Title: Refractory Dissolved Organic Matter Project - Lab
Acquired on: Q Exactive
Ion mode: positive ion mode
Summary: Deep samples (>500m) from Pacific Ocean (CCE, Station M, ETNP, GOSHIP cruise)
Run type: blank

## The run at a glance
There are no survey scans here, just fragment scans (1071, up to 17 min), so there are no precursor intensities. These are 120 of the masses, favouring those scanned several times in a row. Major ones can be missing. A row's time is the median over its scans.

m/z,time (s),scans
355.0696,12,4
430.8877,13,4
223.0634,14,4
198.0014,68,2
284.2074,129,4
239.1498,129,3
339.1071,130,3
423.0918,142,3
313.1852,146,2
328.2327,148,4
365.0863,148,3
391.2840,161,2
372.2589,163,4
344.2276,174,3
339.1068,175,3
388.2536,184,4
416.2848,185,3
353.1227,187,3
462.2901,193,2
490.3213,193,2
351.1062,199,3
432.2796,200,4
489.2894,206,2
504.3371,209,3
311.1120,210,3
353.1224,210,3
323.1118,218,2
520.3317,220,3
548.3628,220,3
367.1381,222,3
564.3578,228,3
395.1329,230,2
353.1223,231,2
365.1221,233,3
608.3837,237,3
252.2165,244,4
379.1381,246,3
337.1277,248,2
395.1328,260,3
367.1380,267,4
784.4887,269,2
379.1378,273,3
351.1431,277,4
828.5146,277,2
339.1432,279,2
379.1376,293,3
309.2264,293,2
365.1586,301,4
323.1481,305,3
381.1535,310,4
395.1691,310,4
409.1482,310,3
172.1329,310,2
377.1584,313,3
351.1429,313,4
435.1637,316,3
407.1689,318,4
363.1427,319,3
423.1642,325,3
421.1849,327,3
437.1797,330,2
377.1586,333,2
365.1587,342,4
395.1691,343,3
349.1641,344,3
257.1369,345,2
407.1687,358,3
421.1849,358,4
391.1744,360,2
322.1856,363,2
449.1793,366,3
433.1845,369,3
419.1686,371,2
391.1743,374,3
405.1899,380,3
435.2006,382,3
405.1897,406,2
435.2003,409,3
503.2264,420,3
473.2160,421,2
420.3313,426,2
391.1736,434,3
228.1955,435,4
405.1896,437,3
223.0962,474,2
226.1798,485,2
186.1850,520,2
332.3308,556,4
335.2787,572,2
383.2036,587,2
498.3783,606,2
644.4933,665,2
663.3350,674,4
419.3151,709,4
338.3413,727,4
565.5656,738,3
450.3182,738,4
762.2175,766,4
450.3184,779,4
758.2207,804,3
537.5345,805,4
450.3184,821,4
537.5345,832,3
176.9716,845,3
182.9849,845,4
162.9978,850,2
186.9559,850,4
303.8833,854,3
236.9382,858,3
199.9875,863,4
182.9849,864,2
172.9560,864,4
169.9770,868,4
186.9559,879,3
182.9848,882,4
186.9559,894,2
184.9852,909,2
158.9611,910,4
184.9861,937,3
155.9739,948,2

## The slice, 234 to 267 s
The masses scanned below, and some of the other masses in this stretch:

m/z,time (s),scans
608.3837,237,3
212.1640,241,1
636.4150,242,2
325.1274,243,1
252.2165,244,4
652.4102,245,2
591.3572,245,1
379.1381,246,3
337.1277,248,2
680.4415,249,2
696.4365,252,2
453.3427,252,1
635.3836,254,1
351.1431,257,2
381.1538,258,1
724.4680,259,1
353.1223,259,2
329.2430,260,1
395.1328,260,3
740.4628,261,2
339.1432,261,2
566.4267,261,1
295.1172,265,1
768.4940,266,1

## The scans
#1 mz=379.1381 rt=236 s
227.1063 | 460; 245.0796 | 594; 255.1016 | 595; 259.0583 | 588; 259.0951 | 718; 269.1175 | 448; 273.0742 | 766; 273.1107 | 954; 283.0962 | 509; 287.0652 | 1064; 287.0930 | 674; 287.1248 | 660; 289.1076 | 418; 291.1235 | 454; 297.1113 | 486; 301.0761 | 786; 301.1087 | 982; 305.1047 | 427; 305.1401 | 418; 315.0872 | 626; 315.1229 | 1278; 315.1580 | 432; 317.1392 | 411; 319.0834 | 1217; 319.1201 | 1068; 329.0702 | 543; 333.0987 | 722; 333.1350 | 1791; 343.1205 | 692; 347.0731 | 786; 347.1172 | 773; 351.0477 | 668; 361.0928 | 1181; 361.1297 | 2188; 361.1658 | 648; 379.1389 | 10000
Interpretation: The ion is C19H23O8+. A better scan would help confirm this.

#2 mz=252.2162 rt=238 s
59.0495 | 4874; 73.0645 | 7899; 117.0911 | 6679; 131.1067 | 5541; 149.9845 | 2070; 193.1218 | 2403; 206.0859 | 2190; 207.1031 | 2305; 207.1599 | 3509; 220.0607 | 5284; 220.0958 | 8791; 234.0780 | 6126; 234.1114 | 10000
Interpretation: Best ion formula, uncertain: C12H30NO4+. A better scan would help confirm this.

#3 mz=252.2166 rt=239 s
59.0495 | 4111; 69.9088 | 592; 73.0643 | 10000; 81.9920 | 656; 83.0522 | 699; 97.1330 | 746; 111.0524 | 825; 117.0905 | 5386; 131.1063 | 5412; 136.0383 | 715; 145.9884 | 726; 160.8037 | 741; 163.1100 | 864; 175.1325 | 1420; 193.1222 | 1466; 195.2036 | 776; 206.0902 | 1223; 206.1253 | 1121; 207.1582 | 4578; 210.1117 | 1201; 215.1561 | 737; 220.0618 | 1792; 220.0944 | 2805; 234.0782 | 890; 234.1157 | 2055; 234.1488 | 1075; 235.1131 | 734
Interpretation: C12H30NO4+; most likely C12H26O4 as [M+NH4]+. No structure assigned. A better scan would help confirm this. Estimated probability 0.72.
Possible structures for C12H26O4 [M+NH4]+ (probability): 2-[2-(2-ethoxypropoxy)propoxy]-1-methoxypropane, CCOC(C)COC(C)COC(C)COC: 25%; 1-ethoxy-2-[2-(2-methoxypropoxy)propoxy]propane, CCOCC(C)OCC(C)OCC(C)OC: 18%; other: 57%
Peak assignments: 207.1582: C10H23O4+; 175.1325: C9H19O3+; 131.1063: C7H15O2+; 117.0905: C6H13O2+; 73.0643: C4H9O+; 59.0495: C3H7O+

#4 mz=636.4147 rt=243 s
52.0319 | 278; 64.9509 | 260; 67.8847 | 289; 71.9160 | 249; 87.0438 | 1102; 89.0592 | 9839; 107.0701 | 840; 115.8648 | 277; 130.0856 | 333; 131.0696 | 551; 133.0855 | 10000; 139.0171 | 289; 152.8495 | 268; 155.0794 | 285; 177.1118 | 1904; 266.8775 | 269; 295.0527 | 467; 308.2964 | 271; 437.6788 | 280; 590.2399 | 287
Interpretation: C28H62NO14+; most likely C28H58O14 as [M+NH4]+. No structure assigned. Estimated probability 0.92. Class: Organooxygen compounds.
Possible structures for C28H58O14 [M+NH4]+ (probability): CCOCCOCCOCCOCCOCCOCCOCCOCCOCCOCCOCCOCCOCCO: 19%; OCCOCCOCCOCCOCCOCCOCCCCOCCOCCOCCOCCOCCOCCO (in silico): 13%; other: 68%
Peak assignments: 177.1118: C8H17O4+; 133.0855: C6H13O3+; 131.0696: C6H11O3+; 107.0701: C4H11O3+; 89.0592: C4H9O2+; 87.0438: C4H7O2+

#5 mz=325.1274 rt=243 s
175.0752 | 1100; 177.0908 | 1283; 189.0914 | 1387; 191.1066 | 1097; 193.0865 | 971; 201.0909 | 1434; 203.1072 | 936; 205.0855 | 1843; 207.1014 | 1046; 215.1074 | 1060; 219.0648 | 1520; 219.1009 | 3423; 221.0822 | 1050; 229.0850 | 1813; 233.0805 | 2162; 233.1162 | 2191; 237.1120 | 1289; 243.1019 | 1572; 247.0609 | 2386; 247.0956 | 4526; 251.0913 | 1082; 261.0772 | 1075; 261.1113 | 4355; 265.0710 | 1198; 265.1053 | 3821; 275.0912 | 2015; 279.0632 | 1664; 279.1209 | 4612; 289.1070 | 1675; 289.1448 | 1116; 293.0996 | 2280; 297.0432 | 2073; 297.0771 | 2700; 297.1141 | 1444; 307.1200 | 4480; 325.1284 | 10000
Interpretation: C16H21O7+; most likely C16H20O7 as [M+H]+. No structure assigned. Estimated probability 0.83.
Peak assignments: 325.1284: C16H21O7+ (precursor); 279.1209: C15H19O5+; 265.1053: C14H17O5+; 261.1113: C15H17O4+; 251.0913: C13H15O5+; 247.0956: C14H15O4+; 237.1120: C13H17O4+; 233.1162: C14H17O3+; 233.0805: C13H13O4+; 229.0850: C14H13O3+; 219.1009: C13H15O3+; 219.0648: C12H11O4+; 207.1014: C12H15O3+; 205.0855: C12H13O3+; 201.0909: C13H13O2+; 191.1066: C12H15O2+; 177.0908: C11H13O2+; 175.0752: C11H11O2+

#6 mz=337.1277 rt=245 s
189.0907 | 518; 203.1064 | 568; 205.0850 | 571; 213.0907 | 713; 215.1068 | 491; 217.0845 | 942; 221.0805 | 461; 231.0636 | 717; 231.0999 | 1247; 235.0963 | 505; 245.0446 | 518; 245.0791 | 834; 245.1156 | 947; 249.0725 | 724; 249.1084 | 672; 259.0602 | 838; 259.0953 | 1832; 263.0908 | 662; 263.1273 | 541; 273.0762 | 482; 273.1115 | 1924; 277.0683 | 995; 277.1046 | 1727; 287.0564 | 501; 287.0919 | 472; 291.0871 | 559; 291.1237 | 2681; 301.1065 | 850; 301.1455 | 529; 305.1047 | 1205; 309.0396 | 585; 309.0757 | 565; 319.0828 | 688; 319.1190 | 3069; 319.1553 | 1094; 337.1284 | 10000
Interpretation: The ion is C17H21O7+.

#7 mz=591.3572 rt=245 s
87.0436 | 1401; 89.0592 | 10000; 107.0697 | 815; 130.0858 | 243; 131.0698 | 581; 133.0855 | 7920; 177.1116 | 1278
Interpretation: Putatively HO-PEG13-OH (C26H54O14, [M+H]+): OCCOCCOCCOCCOCCOCCOCCOCCOCCOCCOCCOCCOCCO.
Peak assignments: 177.1116: C8H17O4+ (*CCOCCOCCOCCO); 133.0855: C6H13O3+ (*CCOCCOCCO); 131.0698: C6H11O3+; 89.0592: C4H9O2+ (*CCOCCO); 87.0436: C4H7O2+

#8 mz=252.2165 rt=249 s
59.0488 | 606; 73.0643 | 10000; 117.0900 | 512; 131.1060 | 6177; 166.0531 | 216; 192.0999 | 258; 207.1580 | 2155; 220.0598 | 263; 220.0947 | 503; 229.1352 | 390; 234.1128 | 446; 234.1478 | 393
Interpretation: C12H30NO4+; most likely C12H26O4 as [M+NH4]+. No structure assigned. Estimated probability 0.76. Class: Organooxygen compounds.
Possible structures for C12H26O4 [M+NH4]+ (probability): 2-[2-(2-ethoxypropoxy)propoxy]-1-methoxypropane, CCOC(C)COC(C)COC(C)COC: 35%; 1-ethoxy-2-[2-(2-methoxypropoxy)propoxy]propane, CCOCC(C)OCC(C)OCC(C)OC: 24%; other: 41%
Peak assignments: 207.1580: C10H23O4+; 131.1060: C7H15O2+; 117.0900: C6H13O2+; 73.0643: C4H9O+; 59.0488: C3H7O+

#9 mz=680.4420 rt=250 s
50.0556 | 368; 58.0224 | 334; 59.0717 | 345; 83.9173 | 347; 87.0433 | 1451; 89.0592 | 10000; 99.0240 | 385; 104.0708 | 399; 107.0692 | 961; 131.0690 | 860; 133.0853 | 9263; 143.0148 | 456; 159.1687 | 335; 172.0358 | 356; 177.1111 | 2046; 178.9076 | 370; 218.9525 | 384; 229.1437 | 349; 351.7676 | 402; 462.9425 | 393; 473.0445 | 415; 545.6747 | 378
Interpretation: C30H66NO15+; most likely C30H62O15 as [M+NH4]+. No structure assigned. Estimated probability 0.85. Class: Organooxygen compounds.
Possible structures for C30H62O15 [M+NH4]+ (probability): CCOCCOCCOCCOCCOCCOCCOCCOCCOCCOCCOCCOCCOCCOCCO: 43%; OCCOCCOCCOCCOCCOCCOCCCCOCCOCCOCCOCCOCCOCCOCCO: 17%; other: 40%
Peak assignments: 177.1111: C8H17O4+; 133.0853: C6H13O3+; 131.0690: C6H11O3+; 107.0692: C4H11O3+; 89.0592: C4H9O2+; 87.0433: C4H7O2+

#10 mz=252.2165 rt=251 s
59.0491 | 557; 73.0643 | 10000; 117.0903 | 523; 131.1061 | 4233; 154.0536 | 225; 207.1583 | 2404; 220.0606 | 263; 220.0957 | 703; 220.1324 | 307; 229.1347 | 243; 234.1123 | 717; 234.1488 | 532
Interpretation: C12H30NO4+; most likely C12H26O4 as [M+NH4]+. No structure assigned. Estimated probability 0.76.
Possible structures for C12H26O4 [M+NH4]+ (probability): 2-[2-(2-ethoxypropoxy)propoxy]-1-methoxypropane, CCOC(C)COC(C)COC(C)COC: 35%; 1-ethoxy-2-[2-(2-methoxypropoxy)propoxy]propane, CCOCC(C)OCC(C)OCC(C)OC: 24%; other: 41%
Peak assignments: 207.1583: C10H23O4+; 131.1061: C7H15O2+; 117.0903: C6H13O2+; 73.0643: C4H9O+; 59.0491: C3H7O+

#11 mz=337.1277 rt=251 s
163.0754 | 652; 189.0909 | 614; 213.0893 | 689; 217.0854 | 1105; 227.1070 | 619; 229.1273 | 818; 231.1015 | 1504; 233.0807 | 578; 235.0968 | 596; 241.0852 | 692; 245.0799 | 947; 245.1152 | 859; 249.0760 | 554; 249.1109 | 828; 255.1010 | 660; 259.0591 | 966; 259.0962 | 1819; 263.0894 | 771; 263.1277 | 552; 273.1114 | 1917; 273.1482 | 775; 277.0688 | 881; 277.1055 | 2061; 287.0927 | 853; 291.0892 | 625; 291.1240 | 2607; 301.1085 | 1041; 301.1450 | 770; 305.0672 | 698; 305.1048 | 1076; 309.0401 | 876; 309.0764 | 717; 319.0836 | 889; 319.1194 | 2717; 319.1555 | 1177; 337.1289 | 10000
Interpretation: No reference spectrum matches. Formula: undetermined. Losses from the precursor: C2H4O2 to 277.1055, CH2O2 + H2O to 273.1114, C2H2O3 to 263.1277.

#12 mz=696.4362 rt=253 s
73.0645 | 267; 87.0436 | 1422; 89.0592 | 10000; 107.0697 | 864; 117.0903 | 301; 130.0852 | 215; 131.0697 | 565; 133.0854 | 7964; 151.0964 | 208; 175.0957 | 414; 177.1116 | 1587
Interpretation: Likely HO-PEG15-OH, OCCOCCOCCOCCOCCOCCOCCOCCOCCOCCOCCOCCOCCOCCOCCO (C30H62O16, [M+NH4]+). Estimated probability 0.89.
Possible structures for C30H62O16 [M+NH4]+ (probability): HO-PEG15-OH, OCCOCCOCCOCCOCCOCCOCCOCCOCCOCCOCCOCCOCCOCCOCCO: 89%; other: 11%
Peak assignments: 177.1116: C8H17O4+ (*CCOCCOCCOCCO); 175.0957: C8H15O4+; 133.0854: C6H13O3+ (*CCOCCOCCO); 131.0697: C6H11O3+; 107.0697: C4H11O3+ (*OCCOCCO); 89.0592: C4H9O2+ (*CCOCCO); 87.0436: C4H7O2+

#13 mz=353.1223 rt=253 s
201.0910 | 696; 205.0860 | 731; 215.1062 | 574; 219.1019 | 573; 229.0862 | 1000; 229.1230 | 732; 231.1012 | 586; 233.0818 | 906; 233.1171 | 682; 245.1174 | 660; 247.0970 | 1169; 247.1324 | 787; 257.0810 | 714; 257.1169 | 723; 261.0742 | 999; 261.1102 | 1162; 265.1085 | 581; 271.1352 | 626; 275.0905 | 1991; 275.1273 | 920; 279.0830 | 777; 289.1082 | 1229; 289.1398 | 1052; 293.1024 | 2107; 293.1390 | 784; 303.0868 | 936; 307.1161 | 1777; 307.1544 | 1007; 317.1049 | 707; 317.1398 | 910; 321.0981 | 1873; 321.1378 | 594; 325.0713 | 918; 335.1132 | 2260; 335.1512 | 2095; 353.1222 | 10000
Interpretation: Best ion formula, uncertain: C17H21O8+. This spectrum alone may not be enough to confirm it.

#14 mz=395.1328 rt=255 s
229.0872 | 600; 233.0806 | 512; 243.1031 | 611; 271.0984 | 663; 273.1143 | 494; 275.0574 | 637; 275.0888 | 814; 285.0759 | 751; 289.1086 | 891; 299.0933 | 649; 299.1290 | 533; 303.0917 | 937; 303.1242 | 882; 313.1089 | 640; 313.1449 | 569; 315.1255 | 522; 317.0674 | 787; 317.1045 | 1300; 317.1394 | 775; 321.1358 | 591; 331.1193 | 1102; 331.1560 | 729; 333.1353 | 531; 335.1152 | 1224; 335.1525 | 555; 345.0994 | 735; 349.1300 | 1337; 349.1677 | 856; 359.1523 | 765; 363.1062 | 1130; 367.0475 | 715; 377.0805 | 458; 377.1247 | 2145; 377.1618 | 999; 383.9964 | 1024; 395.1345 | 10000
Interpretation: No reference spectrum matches. Formula: undetermined. Losses from the precursor: CH4O to 363.1062, C6H10O5 to 233.0806.

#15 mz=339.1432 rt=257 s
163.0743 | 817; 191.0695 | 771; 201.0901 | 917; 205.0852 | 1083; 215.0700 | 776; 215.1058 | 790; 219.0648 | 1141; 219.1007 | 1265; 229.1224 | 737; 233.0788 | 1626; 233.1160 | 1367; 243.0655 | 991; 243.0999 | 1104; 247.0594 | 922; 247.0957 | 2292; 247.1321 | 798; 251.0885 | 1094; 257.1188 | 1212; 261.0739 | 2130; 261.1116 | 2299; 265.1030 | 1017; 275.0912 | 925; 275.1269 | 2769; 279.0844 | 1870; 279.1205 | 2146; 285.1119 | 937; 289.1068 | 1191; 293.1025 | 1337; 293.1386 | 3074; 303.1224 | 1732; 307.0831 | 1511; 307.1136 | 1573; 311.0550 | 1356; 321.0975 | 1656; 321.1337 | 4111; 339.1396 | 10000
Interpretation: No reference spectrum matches. Formula: undetermined. Losses from the precursor: 2 H2O to 303.1224, 3 H2O to 285.1119, C2H4O2 to 279.1205, CH2O2 + H2O to 275.1269.

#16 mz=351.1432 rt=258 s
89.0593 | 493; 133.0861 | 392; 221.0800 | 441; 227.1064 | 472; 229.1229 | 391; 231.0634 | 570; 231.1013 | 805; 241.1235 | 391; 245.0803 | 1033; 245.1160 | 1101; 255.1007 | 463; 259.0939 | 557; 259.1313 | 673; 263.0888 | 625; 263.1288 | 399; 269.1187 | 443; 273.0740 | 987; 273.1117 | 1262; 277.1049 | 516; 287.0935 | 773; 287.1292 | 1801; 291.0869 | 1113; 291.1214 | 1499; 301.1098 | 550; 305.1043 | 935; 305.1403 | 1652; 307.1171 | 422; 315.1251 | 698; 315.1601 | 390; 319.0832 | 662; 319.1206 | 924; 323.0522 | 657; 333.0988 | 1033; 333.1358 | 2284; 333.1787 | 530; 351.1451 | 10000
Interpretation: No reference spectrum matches. Formula: undetermined. Losses from the precursor: C2H4O2 to 291.1214. By mass alone: 89.0593 C4H9O2+. Possible markers: 89.0593 (polyethylene glycol unit).

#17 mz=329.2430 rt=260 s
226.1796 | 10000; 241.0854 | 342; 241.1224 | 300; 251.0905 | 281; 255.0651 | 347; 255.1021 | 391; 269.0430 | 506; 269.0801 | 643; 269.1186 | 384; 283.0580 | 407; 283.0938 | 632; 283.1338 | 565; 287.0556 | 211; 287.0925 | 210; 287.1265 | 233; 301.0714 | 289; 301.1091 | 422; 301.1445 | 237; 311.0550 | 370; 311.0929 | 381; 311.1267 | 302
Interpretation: Best ion formula, uncertain: C17H33N2O4+. This spectrum alone may not be enough to confirm it. Estimated probability 0.64.
Peak assignments: 226.1796: C13H24NO2+

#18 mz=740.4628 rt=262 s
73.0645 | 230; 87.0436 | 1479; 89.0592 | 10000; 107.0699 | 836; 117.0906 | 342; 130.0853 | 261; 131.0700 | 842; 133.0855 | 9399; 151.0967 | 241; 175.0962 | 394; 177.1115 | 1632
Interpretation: Likely HO-PEG16-OH, OCCOCCOCCOCCOCCOCCOCCOCCOCCOCCOCCOCCOCCOCCOCCOCCO (C32H66O17, [M+NH4]+). Estimated probability 0.84. Class: Organooxygen compounds.
Possible structures for C32H66O17 [M+NH4]+ (probability): HO-PEG16-OH, OCCOCCOCCOCCOCCOCCOCCOCCOCCOCCOCCOCCOCCOCCOCCOCCO: 84%; other: 16%
Peak assignments: 177.1115: C8H17O4+ (*CCOCCOCCOCCO); 133.0855: C6H13O3+ (*CCOCCOCCO); 131.0700: C6H11O3+; 107.0699: C4H11O3+ (*OCCOCCO); 89.0592: C4H9O2+ (*CCOCCO); 87.0436: C4H7O2+

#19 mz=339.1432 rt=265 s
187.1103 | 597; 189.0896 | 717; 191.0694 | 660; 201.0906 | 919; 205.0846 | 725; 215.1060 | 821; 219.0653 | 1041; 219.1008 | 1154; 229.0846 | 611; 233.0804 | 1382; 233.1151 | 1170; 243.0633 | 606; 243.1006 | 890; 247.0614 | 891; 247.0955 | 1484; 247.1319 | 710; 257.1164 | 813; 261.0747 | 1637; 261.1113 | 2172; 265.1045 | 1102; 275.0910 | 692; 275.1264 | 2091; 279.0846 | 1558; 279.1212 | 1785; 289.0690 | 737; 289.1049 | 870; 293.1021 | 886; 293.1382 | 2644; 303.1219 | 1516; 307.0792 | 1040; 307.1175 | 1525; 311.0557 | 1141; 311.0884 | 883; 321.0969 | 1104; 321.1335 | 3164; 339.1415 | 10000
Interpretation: C17H23O7+; most likely C17H22O7 as [M+H]+. No structure assigned. Estimated probability 0.85.
Peak assignments: 339.1415: C17H23O7+ (precursor); 303.1219: C17H19O5+; 289.1049: C16H17O5+; 279.1212: C15H19O5+; 279.0846: C14H15O6+; 275.1264: C16H19O4+; 275.0910: C15H15O5+; 261.1113: C15H17O4+; 261.0747: C14H13O5+; 257.1164: C16H17O3+; 247.1319: C15H19O3+; 247.0955: C14H15O4+; 243.1006: C15H15O3+; 243.0633: C14H11O4+; 233.0804: C13H13O4+; 229.0846: C14H13O3+; 219.1008: C13H15O3+; 215.1060: C14H15O2+; 205.0846: C12H13O3+; 201.0906: C13H13O2+; 191.0694: C11H11O3+; 189.0896: C12H13O2+; 187.1103: C13H15O+

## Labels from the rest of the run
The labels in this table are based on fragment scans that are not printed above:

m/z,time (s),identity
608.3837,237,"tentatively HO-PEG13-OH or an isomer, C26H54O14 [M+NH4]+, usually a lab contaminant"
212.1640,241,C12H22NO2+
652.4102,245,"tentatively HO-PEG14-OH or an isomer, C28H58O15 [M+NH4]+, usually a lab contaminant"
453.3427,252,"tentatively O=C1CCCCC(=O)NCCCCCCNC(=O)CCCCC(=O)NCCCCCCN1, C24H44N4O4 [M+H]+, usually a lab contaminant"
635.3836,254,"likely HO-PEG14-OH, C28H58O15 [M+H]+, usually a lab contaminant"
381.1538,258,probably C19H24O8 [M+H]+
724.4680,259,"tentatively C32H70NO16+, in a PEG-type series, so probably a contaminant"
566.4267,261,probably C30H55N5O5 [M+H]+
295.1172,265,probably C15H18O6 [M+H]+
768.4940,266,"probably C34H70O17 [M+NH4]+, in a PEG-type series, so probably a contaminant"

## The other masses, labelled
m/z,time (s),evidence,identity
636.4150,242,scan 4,"probably C28H58O14 [M+NH4]+, in a PEG-type series, so probably a contaminant"
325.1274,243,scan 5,probably C16H20O7 [M+H]+
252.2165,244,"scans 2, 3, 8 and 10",probably C12H26O4 [M+NH4]+
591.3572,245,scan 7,"putatively HO-PEG13-OH, C26H54O14 [M+H]+, usually a lab contaminant"
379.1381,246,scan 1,probably C19H23O8+
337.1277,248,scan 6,probably C17H21O7+
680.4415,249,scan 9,"probably C30H62O15 [M+NH4]+, in a PEG-type series, so probably a contaminant"
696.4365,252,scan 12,"likely HO-PEG15-OH, C30H62O16 [M+NH4]+, usually a lab contaminant"
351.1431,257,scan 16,unlabelled
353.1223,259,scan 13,tentatively C17H21O8+
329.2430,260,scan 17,tentatively C17H33N2O4+
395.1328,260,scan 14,unlabelled
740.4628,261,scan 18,"likely HO-PEG16-OH, C32H66O17 [M+NH4]+, usually a lab contaminant"
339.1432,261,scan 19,probably C17H22O7 [M+H]+